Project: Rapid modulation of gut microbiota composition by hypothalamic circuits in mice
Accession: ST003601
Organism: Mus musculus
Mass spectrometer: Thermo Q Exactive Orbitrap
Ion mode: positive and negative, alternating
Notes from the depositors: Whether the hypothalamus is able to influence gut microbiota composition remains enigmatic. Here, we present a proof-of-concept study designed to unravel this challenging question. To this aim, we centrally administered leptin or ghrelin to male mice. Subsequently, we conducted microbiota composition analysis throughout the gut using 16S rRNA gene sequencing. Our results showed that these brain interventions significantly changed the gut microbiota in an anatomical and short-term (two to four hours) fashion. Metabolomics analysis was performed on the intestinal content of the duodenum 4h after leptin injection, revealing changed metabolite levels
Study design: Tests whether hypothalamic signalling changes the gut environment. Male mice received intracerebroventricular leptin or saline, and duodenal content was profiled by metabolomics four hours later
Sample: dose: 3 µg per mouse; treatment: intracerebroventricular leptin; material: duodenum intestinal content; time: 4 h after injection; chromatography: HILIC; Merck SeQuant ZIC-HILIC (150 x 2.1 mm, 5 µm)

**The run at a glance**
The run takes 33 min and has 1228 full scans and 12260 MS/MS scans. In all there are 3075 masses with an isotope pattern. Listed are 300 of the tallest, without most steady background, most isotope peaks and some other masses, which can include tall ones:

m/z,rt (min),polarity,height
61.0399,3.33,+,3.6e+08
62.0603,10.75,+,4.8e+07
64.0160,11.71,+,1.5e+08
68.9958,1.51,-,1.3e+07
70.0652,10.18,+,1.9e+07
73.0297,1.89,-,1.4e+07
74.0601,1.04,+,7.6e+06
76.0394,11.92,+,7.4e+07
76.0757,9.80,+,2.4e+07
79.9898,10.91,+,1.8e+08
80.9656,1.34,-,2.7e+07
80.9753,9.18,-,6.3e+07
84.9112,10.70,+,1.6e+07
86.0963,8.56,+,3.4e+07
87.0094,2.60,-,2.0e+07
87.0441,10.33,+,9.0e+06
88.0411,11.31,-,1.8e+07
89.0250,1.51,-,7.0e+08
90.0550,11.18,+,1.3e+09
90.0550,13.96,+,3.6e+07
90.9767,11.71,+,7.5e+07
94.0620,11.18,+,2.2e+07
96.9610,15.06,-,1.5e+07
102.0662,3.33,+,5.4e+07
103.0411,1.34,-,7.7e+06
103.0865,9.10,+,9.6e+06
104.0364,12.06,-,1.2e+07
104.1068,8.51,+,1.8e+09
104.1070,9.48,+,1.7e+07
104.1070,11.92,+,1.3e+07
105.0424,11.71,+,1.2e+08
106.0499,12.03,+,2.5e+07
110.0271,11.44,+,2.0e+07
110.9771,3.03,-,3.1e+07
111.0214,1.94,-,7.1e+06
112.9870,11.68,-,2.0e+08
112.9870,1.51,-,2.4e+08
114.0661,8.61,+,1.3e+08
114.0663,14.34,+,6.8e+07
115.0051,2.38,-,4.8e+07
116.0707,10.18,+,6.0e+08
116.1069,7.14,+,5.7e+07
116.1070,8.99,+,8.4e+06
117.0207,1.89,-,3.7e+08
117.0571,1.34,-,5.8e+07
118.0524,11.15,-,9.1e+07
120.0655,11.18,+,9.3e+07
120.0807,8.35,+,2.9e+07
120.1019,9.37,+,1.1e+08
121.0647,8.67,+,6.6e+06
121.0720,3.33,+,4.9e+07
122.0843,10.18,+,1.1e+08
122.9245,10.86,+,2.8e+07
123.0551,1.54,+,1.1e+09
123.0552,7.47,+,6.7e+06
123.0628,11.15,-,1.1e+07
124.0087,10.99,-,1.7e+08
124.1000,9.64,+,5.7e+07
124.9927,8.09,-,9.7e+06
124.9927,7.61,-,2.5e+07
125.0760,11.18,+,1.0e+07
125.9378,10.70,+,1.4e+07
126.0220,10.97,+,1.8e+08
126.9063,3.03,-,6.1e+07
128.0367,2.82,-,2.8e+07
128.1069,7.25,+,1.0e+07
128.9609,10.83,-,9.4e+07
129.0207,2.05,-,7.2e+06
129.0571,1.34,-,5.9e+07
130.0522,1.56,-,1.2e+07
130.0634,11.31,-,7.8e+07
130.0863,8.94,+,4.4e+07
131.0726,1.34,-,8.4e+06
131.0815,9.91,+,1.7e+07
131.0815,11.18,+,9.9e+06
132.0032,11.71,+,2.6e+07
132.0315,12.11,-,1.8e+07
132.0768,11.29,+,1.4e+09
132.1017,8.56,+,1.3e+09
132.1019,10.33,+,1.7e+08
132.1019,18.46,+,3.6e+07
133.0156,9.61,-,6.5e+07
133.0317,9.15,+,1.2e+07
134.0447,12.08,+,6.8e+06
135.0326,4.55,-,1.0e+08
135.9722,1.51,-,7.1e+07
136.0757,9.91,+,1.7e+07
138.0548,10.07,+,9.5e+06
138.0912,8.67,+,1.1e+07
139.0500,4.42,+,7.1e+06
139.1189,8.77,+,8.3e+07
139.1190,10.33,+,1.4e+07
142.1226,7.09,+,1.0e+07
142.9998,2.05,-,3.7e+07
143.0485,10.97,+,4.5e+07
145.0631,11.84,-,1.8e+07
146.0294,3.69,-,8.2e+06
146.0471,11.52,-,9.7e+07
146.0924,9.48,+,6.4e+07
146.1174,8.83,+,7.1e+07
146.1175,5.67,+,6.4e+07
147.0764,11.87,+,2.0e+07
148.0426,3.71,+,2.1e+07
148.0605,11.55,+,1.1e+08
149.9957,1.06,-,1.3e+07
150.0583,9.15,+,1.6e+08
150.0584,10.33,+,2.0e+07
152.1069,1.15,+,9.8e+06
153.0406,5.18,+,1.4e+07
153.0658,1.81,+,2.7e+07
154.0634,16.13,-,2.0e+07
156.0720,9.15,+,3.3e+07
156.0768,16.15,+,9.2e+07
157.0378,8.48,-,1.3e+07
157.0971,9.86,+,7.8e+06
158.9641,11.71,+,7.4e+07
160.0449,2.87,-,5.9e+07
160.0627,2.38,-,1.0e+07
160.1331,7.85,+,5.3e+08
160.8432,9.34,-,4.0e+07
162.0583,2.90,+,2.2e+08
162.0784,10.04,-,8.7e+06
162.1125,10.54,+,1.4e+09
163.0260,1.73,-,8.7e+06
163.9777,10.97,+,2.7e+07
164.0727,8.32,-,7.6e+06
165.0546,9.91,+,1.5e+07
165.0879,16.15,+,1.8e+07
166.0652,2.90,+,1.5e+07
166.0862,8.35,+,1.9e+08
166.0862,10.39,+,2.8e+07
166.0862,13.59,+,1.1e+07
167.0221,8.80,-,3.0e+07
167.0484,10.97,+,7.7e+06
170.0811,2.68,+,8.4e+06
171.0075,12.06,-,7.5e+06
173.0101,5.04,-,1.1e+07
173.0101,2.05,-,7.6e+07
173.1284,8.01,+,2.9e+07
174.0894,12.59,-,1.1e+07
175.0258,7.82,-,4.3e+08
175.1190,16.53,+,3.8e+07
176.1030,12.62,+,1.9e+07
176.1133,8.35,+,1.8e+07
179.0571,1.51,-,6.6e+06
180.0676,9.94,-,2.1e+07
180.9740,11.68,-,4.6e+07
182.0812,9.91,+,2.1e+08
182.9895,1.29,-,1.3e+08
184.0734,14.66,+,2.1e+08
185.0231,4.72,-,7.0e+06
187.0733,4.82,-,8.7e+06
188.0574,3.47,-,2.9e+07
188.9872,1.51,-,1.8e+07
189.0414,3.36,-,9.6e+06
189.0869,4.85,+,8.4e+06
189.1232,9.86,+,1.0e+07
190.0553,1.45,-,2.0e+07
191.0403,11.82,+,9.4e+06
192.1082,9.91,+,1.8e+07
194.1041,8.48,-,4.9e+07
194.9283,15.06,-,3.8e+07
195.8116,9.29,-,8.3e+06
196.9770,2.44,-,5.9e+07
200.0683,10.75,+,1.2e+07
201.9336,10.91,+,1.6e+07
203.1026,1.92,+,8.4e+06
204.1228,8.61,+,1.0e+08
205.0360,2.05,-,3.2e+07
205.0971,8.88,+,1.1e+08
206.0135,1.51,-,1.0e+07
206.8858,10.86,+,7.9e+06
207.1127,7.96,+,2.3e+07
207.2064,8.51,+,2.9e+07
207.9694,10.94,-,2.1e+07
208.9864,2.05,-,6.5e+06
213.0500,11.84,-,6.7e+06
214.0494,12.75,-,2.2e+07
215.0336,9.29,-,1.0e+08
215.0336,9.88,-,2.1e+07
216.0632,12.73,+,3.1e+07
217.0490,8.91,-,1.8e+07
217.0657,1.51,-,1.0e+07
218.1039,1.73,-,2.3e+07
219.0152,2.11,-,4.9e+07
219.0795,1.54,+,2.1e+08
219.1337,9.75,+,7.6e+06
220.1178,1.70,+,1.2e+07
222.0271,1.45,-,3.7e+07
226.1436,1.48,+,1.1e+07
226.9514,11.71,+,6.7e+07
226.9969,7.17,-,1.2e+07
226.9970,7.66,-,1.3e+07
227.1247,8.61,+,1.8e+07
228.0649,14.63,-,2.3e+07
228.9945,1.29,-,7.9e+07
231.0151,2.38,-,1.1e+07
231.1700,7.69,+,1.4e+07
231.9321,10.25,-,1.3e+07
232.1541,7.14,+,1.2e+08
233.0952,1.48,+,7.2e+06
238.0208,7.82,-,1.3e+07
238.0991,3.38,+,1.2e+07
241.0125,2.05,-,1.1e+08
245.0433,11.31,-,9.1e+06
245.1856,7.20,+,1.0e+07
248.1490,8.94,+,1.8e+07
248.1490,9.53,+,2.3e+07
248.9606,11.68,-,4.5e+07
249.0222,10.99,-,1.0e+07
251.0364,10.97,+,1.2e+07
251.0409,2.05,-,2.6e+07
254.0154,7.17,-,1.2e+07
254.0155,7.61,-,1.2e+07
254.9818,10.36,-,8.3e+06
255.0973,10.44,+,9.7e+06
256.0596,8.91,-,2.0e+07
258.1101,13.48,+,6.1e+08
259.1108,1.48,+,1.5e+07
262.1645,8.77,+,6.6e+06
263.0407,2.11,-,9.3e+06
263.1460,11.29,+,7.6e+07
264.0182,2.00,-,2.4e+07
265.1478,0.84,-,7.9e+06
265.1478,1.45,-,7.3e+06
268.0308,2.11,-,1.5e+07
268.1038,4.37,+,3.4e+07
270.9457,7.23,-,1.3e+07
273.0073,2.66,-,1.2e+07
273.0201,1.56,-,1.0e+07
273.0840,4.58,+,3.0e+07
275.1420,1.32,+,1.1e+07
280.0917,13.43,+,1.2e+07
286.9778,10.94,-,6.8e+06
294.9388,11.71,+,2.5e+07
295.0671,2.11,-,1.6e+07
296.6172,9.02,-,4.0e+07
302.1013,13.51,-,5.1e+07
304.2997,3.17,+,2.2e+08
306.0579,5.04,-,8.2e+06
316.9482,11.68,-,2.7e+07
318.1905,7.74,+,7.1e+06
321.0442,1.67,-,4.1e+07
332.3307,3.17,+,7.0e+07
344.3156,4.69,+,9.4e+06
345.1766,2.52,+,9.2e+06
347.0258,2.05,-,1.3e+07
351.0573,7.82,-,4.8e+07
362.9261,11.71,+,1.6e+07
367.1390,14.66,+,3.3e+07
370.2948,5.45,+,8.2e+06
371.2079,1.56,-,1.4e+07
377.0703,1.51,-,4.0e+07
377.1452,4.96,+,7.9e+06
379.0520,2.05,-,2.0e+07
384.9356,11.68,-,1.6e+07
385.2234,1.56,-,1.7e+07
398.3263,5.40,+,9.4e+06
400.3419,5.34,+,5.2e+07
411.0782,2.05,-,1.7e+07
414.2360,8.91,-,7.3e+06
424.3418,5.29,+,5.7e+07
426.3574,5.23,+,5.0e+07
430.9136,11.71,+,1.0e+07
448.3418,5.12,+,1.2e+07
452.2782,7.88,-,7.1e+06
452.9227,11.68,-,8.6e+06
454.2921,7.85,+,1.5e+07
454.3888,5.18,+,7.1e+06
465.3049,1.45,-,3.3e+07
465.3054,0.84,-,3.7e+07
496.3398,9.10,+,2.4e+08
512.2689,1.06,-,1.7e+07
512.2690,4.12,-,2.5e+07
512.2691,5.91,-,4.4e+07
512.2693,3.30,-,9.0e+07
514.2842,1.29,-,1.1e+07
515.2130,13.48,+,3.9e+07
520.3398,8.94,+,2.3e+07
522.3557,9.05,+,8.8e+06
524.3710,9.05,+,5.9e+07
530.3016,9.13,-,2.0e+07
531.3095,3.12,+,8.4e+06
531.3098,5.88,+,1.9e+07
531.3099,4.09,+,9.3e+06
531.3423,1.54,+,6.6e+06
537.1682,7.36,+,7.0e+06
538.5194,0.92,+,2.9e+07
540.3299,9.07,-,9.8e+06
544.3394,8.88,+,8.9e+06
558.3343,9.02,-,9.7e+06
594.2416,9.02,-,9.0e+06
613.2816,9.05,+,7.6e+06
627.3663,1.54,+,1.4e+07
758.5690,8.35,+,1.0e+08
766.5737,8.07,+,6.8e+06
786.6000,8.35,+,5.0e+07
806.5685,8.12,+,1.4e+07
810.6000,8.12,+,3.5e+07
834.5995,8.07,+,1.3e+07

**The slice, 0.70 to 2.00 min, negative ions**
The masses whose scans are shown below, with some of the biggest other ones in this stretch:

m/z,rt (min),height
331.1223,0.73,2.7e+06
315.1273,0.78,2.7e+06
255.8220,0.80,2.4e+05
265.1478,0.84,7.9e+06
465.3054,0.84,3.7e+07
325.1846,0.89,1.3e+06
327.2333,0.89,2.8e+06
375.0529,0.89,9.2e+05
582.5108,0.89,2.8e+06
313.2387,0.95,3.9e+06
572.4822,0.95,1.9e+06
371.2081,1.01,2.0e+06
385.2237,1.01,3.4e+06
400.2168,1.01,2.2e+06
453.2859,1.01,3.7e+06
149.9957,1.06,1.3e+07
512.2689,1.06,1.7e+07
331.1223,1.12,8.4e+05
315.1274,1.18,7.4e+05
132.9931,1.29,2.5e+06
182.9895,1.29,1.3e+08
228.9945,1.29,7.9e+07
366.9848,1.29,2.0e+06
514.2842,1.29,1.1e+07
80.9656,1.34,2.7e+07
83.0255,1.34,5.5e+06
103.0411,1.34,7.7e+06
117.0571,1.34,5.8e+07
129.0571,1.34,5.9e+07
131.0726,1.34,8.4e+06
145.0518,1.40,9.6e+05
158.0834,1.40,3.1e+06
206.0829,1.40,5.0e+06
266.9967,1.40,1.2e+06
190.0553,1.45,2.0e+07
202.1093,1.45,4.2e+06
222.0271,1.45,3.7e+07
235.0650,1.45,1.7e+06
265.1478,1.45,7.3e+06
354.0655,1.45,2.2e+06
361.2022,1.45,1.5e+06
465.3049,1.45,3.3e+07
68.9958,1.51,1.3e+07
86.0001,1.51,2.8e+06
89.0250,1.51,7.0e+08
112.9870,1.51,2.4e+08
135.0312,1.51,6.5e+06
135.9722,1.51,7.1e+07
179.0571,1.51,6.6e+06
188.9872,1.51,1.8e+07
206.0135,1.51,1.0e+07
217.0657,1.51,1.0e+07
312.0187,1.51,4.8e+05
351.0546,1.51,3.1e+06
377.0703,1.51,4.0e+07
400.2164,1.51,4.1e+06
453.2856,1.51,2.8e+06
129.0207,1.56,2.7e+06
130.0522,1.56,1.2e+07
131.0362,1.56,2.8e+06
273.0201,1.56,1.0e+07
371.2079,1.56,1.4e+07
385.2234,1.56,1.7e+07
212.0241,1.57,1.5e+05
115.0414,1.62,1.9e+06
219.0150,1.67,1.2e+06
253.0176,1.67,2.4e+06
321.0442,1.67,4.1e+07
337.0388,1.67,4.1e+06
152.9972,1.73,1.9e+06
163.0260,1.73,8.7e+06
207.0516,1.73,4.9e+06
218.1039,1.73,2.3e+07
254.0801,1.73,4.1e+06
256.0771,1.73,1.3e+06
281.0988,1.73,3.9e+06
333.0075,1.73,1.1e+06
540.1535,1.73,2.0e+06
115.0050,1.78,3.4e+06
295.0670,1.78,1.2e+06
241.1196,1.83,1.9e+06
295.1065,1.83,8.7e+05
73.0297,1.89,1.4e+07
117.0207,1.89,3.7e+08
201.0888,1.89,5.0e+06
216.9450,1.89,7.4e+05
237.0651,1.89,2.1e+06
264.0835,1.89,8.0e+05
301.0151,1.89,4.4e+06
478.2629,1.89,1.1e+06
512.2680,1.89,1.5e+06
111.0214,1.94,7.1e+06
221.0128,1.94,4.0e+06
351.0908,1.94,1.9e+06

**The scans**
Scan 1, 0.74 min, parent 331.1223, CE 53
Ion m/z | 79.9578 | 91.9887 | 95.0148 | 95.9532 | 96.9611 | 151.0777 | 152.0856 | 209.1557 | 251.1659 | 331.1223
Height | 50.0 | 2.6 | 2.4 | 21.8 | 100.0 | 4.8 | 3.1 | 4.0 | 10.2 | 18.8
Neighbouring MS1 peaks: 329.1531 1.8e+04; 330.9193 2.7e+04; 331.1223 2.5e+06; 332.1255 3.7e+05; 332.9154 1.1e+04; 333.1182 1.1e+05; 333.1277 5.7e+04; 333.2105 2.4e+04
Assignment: C15H23O6S-; most likely C15H24O6S as [M-H]-. No structure assigned. Estimated probability 0.95.
Peak assignments:
- 331.1223: C15H23O6S- precursor
- 251.1659: C15H23O3-
- 96.9611: HO4S-

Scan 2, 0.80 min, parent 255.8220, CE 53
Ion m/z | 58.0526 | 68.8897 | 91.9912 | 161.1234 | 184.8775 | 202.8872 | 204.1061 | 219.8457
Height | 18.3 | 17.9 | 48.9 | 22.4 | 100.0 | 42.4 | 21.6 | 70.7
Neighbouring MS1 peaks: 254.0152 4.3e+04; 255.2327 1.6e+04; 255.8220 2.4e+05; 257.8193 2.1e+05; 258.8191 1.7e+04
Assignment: Likely inorganic or metal-containing ion. Estimated probability 0.80.

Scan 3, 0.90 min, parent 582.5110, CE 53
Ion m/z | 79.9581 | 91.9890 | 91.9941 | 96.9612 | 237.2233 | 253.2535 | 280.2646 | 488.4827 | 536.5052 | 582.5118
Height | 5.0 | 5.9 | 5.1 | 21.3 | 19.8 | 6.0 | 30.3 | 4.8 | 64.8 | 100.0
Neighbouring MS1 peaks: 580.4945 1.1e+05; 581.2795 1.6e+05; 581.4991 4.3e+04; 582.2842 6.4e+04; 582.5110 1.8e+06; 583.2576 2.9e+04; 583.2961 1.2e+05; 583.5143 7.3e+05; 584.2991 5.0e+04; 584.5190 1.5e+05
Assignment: The ion is C35H68NO5-. Estimated probability 1.00.
Peak assignments:
- 582.5118: C35H68NO5- precursor
- 536.5052: C34H66NO3-
- 280.2646: C18H34NO-
- 253.2535: C17H33O-
- 237.2233: C16H29O-

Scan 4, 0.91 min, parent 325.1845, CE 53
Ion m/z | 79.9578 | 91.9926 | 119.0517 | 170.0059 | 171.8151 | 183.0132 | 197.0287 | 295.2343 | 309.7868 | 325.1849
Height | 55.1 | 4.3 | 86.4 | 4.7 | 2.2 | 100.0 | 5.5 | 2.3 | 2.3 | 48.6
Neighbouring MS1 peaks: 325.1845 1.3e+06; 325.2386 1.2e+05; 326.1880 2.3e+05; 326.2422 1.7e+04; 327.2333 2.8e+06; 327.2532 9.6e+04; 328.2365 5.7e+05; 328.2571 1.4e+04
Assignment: C18H29O3S-; most likely C18H30O3S as [M-H]-. No structure assigned. A better scan would help confirm this. Estimated probability 0.72.
Peak assignments:
- 325.1849: C18H29O3S- precursor
- 197.0287: C9H9O3S-
- 183.0132: C8H7O3S-
Possible structures for C18H30O3S [M-H]- (probability):
- 4-dodecan-3-ylbenzenesulfonic acid, CCCCCCCCCC(CC)c1ccc(S(=O)(=O)O)cc1 (0.06)
- 4-dodecan-5-ylbenzenesulfonic acid, CCCCCCCC(CCCC)c1ccc(S(=O)(=O)O)cc1 (0.03)
- 4-dodecan-2-ylbenzenesulfonic acid, CCCCCCCCCCC(C)c1ccc(S(=O)(=O)O)cc1 (0.03)
- 4-dodecan-4-ylbenzenesulfonic acid, CCCCCCCCC(CCC)c1ccc(S(=O)(=O)O)cc1 (0.03)
- 4-dodecan-6-ylbenzenesulfonic acid, CCCCCCC(CCCCC)c1ccc(S(=O)(=O)O)cc1 (0.03)
- none of these (0.82)

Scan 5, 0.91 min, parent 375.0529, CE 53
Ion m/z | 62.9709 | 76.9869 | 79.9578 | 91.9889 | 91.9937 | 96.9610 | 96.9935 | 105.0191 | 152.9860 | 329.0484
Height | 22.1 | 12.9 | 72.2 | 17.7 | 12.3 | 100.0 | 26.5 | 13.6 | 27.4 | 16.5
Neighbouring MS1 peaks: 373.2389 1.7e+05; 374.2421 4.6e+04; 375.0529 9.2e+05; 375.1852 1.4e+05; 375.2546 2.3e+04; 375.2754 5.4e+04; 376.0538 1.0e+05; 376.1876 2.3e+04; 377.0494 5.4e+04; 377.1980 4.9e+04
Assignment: Neutral losses: CH2O2 to 329.0484. Low-mass fragments fit 105.0191 C3H5O4-. No confident formula. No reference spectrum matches.

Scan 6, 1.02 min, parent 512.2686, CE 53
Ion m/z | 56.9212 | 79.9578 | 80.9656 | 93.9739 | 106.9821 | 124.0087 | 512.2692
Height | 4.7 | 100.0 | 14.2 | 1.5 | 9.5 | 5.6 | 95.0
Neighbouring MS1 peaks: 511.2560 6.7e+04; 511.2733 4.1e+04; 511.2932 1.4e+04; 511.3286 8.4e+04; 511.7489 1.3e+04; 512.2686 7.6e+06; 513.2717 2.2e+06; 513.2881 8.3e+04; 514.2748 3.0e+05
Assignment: C26H42NO7S-; most likely C26H43NO7S as [M-H]-. No structure assigned. Estimated probability 0.99. Likely class: Steroids and steroid derivatives.
Peak assignments:
- 512.2692: C26H42NO7S- precursor
- 80.9656: HO3S-
Possible structures for C26H43NO7S [M-H]- (probability):
- CC(C=CC(=O)NCCS(=O)(=O)O)C1CCC2C3C(O)C(O)C4CC(O)CCC4(C)C3CCC12C (0.09)
- CC(CCC(=O)NCCS(=O)(=O)O)C1CCC2C3C(O)C=C4CC(O)CCC4(C)C3CC(O)C12C (in silico) (0.04)
- none of these (0.87)

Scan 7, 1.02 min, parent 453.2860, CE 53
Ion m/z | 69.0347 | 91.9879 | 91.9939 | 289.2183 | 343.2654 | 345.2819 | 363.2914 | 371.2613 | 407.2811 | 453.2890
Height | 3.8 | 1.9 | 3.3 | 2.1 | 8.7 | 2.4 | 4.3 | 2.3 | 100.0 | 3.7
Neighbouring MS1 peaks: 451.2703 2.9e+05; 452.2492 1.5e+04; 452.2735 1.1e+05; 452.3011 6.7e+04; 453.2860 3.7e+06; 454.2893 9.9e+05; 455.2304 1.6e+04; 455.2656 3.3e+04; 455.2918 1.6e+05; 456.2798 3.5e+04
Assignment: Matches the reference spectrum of cholic acid. Formula C24H40O5, ion [M+HCOO]-, structure CC(CCC(=O)O)C1CCC2C3C(O)CC4CC(O)CCC4(C)C3CC(O)C12C.
Peak assignments:
- 453.2890: C25H41O7- precursor
- 407.2811: C24H39O5-
- 363.2914: C23H39O3-
- 343.2654: C23H35O2-
- 289.2183: C19H29O2-
- 69.0347: C4H5O-

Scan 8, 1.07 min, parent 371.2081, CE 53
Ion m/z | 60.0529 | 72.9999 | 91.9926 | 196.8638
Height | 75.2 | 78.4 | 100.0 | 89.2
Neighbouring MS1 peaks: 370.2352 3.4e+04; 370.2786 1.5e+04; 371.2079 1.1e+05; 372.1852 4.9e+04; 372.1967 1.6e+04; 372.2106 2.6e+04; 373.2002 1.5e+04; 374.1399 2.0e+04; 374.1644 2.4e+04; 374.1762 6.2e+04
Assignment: Best ion formula, uncertain: C19H31O7-. A better scan would help confirm this. Much of the strong signal is not assigned to this ion.

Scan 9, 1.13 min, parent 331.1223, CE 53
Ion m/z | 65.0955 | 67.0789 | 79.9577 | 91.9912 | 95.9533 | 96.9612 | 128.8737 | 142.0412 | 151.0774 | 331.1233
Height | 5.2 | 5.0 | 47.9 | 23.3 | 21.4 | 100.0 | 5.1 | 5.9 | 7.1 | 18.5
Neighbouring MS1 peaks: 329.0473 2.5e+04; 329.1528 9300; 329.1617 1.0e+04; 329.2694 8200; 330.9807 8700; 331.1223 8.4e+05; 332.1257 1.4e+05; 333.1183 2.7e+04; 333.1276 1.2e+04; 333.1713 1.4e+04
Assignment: C15H23O6S-; most likely C15H24O6S as [M-H]-. No structure assigned. Estimated probability 0.94.
Peak assignments:
- 331.1233: C15H23O6S- precursor
- 151.0774: C9H11O2-
- 96.9612: HO4S-

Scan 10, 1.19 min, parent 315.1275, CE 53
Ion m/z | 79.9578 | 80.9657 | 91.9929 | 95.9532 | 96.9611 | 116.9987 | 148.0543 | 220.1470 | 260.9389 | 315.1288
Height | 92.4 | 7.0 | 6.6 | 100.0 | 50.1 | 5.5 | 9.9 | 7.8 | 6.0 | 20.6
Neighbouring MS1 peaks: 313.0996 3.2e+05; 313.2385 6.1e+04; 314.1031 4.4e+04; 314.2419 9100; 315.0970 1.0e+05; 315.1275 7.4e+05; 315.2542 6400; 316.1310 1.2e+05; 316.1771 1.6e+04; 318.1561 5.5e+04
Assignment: C15H23O5S-; most likely C15H24O5S as [M-H]-. No structure assigned. Estimated probability 0.98.
Peak assignments:
- 315.1288: C15H23O5S- precursor
- 96.9611: HO4S-
- 80.9657: HO3S-

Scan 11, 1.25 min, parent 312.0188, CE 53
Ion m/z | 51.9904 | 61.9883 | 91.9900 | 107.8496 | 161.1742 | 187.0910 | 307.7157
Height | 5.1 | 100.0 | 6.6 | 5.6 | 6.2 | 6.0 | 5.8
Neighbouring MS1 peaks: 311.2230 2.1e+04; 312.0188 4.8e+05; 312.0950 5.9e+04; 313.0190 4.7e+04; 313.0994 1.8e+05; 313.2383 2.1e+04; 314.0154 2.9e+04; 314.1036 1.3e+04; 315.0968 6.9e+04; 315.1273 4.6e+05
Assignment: Ranked ion formulas (unconfirmed): C12H10NO7S- 0.53. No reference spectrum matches.

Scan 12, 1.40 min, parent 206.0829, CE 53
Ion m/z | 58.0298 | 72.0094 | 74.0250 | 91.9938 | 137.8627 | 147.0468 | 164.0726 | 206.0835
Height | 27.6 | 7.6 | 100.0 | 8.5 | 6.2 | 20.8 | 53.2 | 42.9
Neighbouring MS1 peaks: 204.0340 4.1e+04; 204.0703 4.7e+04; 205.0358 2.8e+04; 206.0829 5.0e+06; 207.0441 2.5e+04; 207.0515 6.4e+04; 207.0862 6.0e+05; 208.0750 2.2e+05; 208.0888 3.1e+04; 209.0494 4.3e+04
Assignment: The ion is C11H12NO3-. Estimated probability 0.98.
Peak assignments:
- 206.0835: C11H12NO3- precursor
- 164.0726: C9H10NO2-
- 74.0250: C2H4NO2-
- 72.0094: C2H2NO2-
- 58.0298: C2H4NO-

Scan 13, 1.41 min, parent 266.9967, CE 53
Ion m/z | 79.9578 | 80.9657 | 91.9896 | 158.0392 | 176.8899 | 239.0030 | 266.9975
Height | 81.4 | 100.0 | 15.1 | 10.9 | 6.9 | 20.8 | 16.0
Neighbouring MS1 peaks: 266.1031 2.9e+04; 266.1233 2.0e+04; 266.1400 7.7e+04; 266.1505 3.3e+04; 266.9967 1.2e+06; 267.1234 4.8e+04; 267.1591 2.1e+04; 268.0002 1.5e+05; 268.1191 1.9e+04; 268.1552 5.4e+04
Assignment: C11H7O6S-; most likely C11H8O6S as [M-H]-. No structure assigned. Estimated probability 0.99. Likely class: Naphthalenes.
Peak assignments:
- 266.9975: C11H7O6S- precursor
- 239.0030: C10H7O5S-
- 80.9657: HO3S-

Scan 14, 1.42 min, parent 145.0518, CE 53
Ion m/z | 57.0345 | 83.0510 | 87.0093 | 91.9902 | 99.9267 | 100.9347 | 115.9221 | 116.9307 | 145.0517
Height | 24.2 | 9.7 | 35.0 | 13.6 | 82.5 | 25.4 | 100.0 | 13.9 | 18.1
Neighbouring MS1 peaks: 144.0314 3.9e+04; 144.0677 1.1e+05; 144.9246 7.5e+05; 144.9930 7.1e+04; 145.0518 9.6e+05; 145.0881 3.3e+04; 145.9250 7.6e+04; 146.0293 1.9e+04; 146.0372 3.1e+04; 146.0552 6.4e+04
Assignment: Low-mass fragments fit 87.0093 C3H3O3-, 57.0345 C3H5O-. No confident formula. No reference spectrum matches.

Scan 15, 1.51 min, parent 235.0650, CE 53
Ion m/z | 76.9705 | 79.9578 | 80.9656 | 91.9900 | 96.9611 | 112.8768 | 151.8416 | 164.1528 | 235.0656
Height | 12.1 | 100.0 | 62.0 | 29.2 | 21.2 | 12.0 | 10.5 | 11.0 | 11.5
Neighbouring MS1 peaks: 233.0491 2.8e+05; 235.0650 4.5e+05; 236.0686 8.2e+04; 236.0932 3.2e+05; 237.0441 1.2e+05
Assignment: C9H15O5S-; most likely C9H16O5S as [M-H]-. No structure assigned. Estimated probability 0.85.
Peak assignments:
- 235.0656: C9H15O5S- precursor
- 96.9611: HO4S-
- 80.9656: HO3S-
- 76.9705: CHO2S-

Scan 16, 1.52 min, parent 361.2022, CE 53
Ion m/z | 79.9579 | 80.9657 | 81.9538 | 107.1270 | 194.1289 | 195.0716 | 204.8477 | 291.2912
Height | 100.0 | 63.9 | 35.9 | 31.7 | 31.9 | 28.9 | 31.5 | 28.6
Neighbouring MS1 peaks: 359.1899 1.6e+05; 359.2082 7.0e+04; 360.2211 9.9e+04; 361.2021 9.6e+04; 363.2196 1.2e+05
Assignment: Best ion formula, uncertain: C21H29O5-. Much of the strong signal is not assigned to this ion.

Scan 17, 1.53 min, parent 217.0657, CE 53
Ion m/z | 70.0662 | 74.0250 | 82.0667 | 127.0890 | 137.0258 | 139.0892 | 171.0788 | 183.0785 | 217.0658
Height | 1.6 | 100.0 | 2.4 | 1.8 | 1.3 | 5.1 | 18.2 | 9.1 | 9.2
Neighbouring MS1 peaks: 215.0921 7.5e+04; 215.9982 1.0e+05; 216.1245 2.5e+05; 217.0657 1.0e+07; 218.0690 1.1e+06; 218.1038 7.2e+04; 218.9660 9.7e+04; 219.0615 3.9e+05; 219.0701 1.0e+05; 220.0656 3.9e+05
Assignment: C8H13N2O3S-; most likely C8H14N2O3S as [M-H]-. No structure assigned. Estimated probability 0.98. Likely class: Carboxylic acids and derivatives.
Peak assignments:
- 217.0658: C8H13N2O3S- precursor
- 183.0785: C8H11N2O3-
- 74.0250: C2H4NO2-
Possible structures for C8H14N2O3S [M-H]- (probability):
- CC1(C)SCNC1C(=O)NCC(=O)O (in silico) (0.15)
- none of these (0.85)

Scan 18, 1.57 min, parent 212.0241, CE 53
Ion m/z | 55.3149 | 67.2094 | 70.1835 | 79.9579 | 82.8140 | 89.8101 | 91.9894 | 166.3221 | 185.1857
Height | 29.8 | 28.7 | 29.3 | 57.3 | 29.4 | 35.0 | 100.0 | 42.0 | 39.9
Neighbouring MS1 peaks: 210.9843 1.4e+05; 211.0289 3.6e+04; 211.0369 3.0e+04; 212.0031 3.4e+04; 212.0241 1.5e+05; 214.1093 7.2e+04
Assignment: Likely inorganic or metal-containing ion. A better scan would help confirm this. Estimated probability 0.78.

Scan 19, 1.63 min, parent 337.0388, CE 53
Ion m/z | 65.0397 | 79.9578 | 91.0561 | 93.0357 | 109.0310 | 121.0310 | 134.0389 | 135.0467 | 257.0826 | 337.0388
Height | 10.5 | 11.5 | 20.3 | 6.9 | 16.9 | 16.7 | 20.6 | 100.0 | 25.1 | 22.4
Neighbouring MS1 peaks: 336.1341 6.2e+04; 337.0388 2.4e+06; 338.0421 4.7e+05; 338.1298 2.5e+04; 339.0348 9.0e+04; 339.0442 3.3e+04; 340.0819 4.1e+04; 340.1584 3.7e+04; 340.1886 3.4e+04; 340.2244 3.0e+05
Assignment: C15H13O7S-; most likely C15H14O7S as [M-H]-. No structure assigned.

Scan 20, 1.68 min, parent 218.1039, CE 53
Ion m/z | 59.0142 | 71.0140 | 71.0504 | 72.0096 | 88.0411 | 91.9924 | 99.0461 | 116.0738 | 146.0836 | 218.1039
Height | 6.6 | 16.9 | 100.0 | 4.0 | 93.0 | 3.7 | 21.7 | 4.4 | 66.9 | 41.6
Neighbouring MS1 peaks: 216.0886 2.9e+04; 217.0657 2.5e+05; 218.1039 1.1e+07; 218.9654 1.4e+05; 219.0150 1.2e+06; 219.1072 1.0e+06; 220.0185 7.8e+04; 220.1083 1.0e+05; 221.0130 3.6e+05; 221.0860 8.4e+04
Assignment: Putatively pantothenic acid (C9H17NO5, [M-H]-): CC(C)(CO)C(O)C(=O)NCCC(=O)O.
Peak assignments:
- 218.1039: C9H16NO5- precursor
- 99.0461: C5H7O2-
- 88.0411: C3H6NO2-
- 72.0096: C2H2NO2-
- 71.0504: C4H7O-
- 71.0140: C3H3O2-
- 59.0142: C2H3O2- acetate or sugar cross-ring ion

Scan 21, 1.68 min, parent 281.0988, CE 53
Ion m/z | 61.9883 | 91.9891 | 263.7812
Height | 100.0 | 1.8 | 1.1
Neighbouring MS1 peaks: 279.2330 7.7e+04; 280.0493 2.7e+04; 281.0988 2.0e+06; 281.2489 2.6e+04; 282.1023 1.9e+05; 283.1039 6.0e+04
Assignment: Comes out with scan 20, and together they fit one molecule, C9H17NO5, as [M-H]- there and [M+NO3]- here. So this ion is probably C9H17N2O8-.

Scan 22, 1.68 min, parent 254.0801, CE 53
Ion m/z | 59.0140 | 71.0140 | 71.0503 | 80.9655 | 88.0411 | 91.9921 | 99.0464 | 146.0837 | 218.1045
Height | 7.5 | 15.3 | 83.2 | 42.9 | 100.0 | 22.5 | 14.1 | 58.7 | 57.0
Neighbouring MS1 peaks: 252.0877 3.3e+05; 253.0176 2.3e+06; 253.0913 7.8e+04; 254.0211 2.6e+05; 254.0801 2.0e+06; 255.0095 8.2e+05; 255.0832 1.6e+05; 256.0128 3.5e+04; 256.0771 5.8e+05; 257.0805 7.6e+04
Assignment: Appears at about the same time as scan 20, and the two masses fit one molecule, C9H17NO5, as [M-H]- there and [M+Cl]- here. Likely pantothenic acid, CC(C)(CO)C(O)C(=O)NCCC(=O)O (C9H17NO5, [M+Cl]-). Estimated probability 0.86.
Peak assignments:
- 218.1045: C9H16NO5-
- 88.0411: C3H6NO2-
- 71.0503: C4H7O-
- 71.0140: C3H3O2-
- 59.0140: C2H3O2- acetate or sugar cross-ring ion
Possible structures for C9H17NO5 [M+Cl]- (probability):
- pantothenic acid, CC(C)(CO)C(O)C(=O)NCCC(=O)O (0.86)
- none of these (0.14)

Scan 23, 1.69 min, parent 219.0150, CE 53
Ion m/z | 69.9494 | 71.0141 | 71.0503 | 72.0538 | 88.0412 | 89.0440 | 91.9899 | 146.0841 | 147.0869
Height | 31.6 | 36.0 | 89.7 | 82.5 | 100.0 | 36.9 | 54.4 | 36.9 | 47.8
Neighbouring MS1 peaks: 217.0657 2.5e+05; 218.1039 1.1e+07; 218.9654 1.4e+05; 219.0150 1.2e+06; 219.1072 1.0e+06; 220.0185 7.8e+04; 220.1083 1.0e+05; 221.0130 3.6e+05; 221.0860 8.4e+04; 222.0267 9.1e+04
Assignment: Best ion formula, uncertain: C7H7O8-. Another ion of the same compound would help confirm this. Much of the strong signal is not assigned to this ion.

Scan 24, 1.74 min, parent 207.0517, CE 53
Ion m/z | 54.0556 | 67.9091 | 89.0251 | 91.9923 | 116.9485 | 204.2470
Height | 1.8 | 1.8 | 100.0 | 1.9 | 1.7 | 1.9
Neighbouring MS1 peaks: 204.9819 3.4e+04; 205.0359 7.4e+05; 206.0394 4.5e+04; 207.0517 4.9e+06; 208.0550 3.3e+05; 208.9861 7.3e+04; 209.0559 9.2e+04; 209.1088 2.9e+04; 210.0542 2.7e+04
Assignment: C7H11O7-; most likely C7H12O7 as [M-H]-. No structure assigned. A better scan would help confirm this. Estimated probability 0.75.
Peak assignments:
- 89.0251: C3H5O3-

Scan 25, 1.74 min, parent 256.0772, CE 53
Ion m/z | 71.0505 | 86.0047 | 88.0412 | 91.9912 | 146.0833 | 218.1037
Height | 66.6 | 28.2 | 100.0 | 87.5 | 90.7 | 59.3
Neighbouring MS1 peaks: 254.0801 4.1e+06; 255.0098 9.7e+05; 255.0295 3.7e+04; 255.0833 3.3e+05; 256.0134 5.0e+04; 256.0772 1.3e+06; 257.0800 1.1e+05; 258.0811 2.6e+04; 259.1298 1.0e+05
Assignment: Likely pantothenic acid, CC(C)(CO)C(O)C(=O)NCCC(=O)O (C9H17NO5, [M+Cl]-). The selected precursor is its M+2 isotope peak. Estimated probability 0.80.

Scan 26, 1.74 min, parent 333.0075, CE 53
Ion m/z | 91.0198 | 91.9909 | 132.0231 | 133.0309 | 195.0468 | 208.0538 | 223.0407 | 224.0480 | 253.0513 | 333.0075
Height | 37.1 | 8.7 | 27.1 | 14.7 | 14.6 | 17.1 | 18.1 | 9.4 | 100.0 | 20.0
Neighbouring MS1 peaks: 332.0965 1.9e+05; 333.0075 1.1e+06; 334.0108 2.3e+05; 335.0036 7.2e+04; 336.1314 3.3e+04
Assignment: C15H9O7S-; most likely C15H10O7S as [M-H]-. No structure assigned. Estimated probability 0.99.
Peak assignments:
- 333.0075: C15H9O7S- precursor
- 253.0513: C15H9O4-
- 208.0538: C14H8O2-•
Possible structures for C15H10O7S [M-H]- (probability):
- [3-(4-hydroxyphenyl)-4-oxochromen-7-yl] hydrogen sulfate, O=c1c(-c2ccc(O)cc2)coc2cc(OS(=O)(=O)O)ccc12 (0.06)
- Daidzein 4'-sulfate, O=c1c(-c2ccc(OS(=O)(=O)O)cc2)coc2cc(O)ccc12 (0.06)
- none of these (0.88)

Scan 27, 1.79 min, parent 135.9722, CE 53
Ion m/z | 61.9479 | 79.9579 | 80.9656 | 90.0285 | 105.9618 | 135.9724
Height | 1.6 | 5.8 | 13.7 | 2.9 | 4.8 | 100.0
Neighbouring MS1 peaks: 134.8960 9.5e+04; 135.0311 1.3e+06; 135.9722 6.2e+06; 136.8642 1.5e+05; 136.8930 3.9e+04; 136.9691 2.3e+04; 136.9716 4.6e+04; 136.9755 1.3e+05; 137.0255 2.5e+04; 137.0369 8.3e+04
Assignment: Likely inorganic or metal-containing ion. A better scan would help confirm this. Estimated probability 0.78.

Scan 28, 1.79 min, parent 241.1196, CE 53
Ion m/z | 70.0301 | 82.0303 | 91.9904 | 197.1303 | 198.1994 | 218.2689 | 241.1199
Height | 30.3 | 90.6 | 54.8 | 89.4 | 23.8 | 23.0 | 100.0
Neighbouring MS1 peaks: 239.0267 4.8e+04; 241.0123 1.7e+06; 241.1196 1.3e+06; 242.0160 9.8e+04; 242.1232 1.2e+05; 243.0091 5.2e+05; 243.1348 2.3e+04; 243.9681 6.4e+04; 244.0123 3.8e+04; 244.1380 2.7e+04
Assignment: C11H17N2O4-; most likely C11H18N2O4 as [M-H]-. No structure assigned. Estimated probability 0.95.
Peak assignments:
- 241.1199: C11H17N2O4- precursor
- 197.1303: C10H17N2O2-
- 82.0303: C4H4NO-
- 70.0301: C3H4NO-
Possible structures for C11H18N2O4 [M-H]- (probability):
- Pyroglutamylleucine, CC(C)CC(NC(=O)C1CCC(=O)N1)C(=O)O (0.11)
- none of these (0.89)

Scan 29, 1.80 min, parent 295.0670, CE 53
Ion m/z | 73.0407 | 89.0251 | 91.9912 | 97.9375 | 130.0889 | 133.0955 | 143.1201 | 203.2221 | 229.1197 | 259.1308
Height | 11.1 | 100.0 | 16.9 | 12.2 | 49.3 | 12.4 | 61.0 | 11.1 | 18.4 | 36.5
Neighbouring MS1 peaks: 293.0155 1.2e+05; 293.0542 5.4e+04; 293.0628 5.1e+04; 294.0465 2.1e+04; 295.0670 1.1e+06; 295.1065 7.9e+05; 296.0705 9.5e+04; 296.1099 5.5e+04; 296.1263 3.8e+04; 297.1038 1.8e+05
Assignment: Best ion formula, uncertain: C10H15O10-. Much of the strong signal is not assigned to this ion.

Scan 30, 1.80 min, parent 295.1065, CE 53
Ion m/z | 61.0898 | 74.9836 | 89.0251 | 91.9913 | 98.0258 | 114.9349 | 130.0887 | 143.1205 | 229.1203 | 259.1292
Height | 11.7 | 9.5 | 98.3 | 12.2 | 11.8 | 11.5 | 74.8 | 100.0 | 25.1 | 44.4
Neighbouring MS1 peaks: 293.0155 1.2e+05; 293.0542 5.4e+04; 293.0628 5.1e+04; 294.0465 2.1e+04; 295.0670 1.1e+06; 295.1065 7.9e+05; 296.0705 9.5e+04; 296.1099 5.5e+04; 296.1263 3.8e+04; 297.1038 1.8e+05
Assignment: C11H20ClN2O5-; most likely C11H20N2O5 as [M+Cl]-. No structure assigned. The spectrum may be mixed.

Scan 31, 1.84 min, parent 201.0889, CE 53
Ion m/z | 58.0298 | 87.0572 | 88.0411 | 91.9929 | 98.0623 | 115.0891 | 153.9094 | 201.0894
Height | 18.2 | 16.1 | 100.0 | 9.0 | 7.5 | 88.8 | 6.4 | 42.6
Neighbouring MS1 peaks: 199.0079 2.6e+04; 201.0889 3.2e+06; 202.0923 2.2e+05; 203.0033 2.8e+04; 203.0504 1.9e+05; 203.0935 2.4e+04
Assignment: Likely 2-[[(2S)-2-acetamidopropanoyl]amino]propanoic acid, CC(=O)NC(C)C(=O)NC(C)C(=O)O or a close isomer (C8H14N2O4, [M-H]-). Estimated probability 0.72. Likely class: Carboxylic acids and derivatives.
Peak assignments:
- 201.0894: C8H13N2O4- precursor
- 88.0411: C3H6NO2-
- 87.0572: C3H7N2O-
- 58.0298: C2H4NO-

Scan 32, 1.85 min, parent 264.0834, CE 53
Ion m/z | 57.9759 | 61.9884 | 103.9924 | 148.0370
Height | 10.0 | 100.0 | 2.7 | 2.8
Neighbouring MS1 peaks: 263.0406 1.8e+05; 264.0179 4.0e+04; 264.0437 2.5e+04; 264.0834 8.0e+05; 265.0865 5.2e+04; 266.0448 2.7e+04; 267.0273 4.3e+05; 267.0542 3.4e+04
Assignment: Comes out with scan 31, and together they fit one molecule, C8H14N2O4, as [M-H]- there and [M+NO3]- here. The ion is then C8H14N3O7-.

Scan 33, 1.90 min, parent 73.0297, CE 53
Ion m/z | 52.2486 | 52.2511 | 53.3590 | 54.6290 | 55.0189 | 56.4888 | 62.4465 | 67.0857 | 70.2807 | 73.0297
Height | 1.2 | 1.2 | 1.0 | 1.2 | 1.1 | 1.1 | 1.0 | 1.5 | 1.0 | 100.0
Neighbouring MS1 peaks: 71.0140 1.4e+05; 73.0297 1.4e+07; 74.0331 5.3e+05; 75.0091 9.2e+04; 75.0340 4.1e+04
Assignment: Best ion formula, uncertain: C3H5O2-.

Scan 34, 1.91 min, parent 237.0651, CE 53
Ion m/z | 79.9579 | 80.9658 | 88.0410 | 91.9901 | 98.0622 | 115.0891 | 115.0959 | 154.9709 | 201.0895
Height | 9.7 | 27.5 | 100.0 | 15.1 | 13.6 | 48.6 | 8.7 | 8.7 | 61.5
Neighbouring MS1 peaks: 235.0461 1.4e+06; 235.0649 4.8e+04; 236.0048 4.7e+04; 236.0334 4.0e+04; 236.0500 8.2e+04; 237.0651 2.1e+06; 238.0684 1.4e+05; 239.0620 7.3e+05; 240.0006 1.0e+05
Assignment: Appears at about the same time as scan 31, and together they fit one molecule, C8H14N2O4, as [M-H]- there and [M+Cl]- here. That would make the ion C8H14ClN2O4-.

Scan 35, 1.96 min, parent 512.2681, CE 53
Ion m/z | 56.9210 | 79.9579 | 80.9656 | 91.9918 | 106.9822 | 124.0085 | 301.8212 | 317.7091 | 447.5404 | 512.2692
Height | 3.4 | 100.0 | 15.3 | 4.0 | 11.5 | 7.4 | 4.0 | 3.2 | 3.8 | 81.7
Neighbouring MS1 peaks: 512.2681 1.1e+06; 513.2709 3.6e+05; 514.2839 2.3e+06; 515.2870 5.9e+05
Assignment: C26H42NO7S-; most likely C26H43NO7S as [M-H]-. No structure assigned. Estimated probability 0.99.
Peak assignments:
- 512.2692: C26H42NO7S- precursor
- 124.0085: C2H6NO3S-
- 80.9656: HO3S-
Possible structures for C26H43NO7S [M-H]- (probability):
- CC(C=CC(=O)NCCS(=O)(=O)O)C1CCC2C3C(O)C(O)C4CC(O)CCC4(C)C3CCC12C (0.09)
- CC(CCC(=O)NCCS(=O)(=O)O)C1CCC2C3C(O)C=C4CC(O)CCC4(C)C3CC(O)C12C (in silico) (0.04)
- none of these (0.87)

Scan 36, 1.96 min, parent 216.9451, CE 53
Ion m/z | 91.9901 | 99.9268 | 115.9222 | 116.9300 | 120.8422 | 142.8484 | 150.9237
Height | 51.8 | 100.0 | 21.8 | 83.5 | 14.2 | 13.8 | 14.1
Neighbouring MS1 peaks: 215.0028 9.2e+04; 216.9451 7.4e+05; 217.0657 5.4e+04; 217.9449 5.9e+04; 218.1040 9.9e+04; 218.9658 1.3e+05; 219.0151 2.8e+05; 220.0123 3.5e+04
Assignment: Likely inorganic or metal-containing ion. Estimated probability 0.80.

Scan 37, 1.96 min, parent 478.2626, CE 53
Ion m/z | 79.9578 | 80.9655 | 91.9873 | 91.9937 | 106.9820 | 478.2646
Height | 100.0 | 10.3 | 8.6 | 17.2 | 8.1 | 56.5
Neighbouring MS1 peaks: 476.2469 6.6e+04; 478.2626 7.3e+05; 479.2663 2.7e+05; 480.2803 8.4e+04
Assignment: Ranked ion formulas (unconfirmed): C26H40NO5S- 0.12. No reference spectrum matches.

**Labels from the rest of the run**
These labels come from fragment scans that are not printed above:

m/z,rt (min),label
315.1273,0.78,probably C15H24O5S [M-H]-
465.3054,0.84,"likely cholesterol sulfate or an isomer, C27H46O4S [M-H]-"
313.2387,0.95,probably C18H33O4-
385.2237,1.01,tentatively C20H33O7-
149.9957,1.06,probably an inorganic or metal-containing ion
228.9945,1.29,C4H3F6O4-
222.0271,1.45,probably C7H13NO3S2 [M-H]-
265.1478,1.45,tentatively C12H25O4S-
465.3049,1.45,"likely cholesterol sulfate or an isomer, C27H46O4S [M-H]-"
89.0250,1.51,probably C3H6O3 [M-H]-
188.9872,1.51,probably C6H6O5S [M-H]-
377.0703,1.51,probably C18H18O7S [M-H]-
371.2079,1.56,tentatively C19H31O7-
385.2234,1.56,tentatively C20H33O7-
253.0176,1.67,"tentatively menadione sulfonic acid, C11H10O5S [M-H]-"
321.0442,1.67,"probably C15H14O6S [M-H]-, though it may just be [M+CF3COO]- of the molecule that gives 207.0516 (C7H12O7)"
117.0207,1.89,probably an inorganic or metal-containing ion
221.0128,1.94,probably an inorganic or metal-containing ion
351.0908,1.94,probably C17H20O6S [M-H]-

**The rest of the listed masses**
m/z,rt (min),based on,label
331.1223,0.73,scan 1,probably C15H24O6S [M-H]-
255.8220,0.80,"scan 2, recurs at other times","probably an inorganic or metal-containing ion (perhaps background, or a peak's tail)"
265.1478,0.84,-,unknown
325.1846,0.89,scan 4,probably C18H30O3S [M-H]-
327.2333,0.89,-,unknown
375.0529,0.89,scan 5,unknown
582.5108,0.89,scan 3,C35H68NO5-
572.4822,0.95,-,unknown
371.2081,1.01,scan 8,tentatively C19H31O7- (the spectrum may be mixed)
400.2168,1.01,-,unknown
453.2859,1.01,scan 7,"putatively cholic acid, C24H40O5 [M+HCOO]-"
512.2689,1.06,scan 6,probably C26H43NO7S [M-H]-
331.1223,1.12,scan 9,probably C15H24O6S [M-H]-
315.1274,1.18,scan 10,probably C15H24O5S [M-H]-
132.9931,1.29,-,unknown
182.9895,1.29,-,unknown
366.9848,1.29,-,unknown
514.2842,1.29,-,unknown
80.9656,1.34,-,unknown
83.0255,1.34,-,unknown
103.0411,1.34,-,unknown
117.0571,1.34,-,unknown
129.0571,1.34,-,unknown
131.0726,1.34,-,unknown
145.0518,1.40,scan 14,unknown
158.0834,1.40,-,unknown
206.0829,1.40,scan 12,C11H12NO3-
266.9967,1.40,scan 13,probably C11H8O6S [M-H]-
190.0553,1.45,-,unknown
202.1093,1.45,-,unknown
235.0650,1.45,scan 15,probably C9H16O5S [M-H]-
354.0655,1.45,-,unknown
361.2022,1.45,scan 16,tentatively C21H29O5- (the spectrum may be mixed)
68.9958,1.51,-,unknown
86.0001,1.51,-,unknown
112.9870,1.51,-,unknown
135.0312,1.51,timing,probably [M+HCOO]- of the molecule that gives 89.0250 (C3H6O3)
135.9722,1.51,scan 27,probably an inorganic or metal-containing ion
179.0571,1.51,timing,probably [2M-H]- of the molecule that gives 89.0250 (C3H6O3)
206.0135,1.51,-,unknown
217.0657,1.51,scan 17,probably C8H14N2O3S [M-H]-
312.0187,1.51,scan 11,unknown
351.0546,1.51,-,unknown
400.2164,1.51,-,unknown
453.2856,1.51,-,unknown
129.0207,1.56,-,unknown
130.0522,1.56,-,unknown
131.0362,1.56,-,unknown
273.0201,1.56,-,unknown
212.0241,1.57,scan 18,probably an inorganic or metal-containing ion
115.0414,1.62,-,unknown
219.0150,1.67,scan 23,tentatively C7H7O8- (the spectrum may be mixed)
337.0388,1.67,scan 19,probably C15H14O7S [M-H]-
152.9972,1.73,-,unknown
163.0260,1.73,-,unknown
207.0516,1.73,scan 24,probably C7H12O7 [M-H]-
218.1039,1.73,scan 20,"putatively pantothenic acid, C9H17NO5 [M-H]-"
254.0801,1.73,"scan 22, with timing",probably [M+Cl]- of the molecule that gives 218.1039 (putatively pantothenic acid)
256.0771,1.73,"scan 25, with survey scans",probably an isotope peak of 254.0801
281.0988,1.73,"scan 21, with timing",probably [M+NO3]- of the molecule that gives 218.1039 (putatively pantothenic acid)
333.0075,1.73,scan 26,probably C15H10O7S [M-H]-
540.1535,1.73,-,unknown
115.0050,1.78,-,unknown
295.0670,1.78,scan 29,tentatively C10H15O10- (the spectrum may be mixed)
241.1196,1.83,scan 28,probably C11H18N2O4 [M-H]-
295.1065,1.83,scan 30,probably C11H20N2O5 [M+Cl]- (the spectrum may be mixed)
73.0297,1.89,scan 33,tentatively C3H5O2-
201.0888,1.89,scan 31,"likely 2-[[(2S)-2-acetamidopropanoyl]amino]propanoic acid or an isomer, C8H14N2O4 [M-H]-"
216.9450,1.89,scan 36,probably an inorganic or metal-containing ion
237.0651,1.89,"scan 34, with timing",probably [M+Cl]- of the molecule that gives 201.0888 (C8H14N2O4)
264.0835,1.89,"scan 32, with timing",probably [M+NO3]- of the molecule that gives 201.0888 (C8H14N2O4)
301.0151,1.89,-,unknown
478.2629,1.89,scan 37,unknown
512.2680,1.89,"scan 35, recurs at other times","probably C26H43NO7S [M-H]- (perhaps background, or a peak's tail)"
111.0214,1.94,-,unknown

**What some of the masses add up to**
- At 1.51 min, 3 masses probably come from one molecule, C3H6O3: 89.0250 [M-H]-, 135.0312 [M+HCOO]- and 179.0571 [2M-H]-.
- At 1.73 min, 3 masses probably come from one molecule, putatively pantothenic acid (C9H17NO5): 218.1039 [M-H]-, 254.0801 [M+Cl]- and 281.0988 [M+NO3]-.
- At 1.89 min, 3 masses probably come from one molecule, likely 2-[[(2S)-2-acetamidopropanoyl]amino]propanoic acid or an isomer (C8H14N2O4): 201.0888 [M-H]-, 237.0651 [M+Cl]- and 264.0835 [M+NO3]-.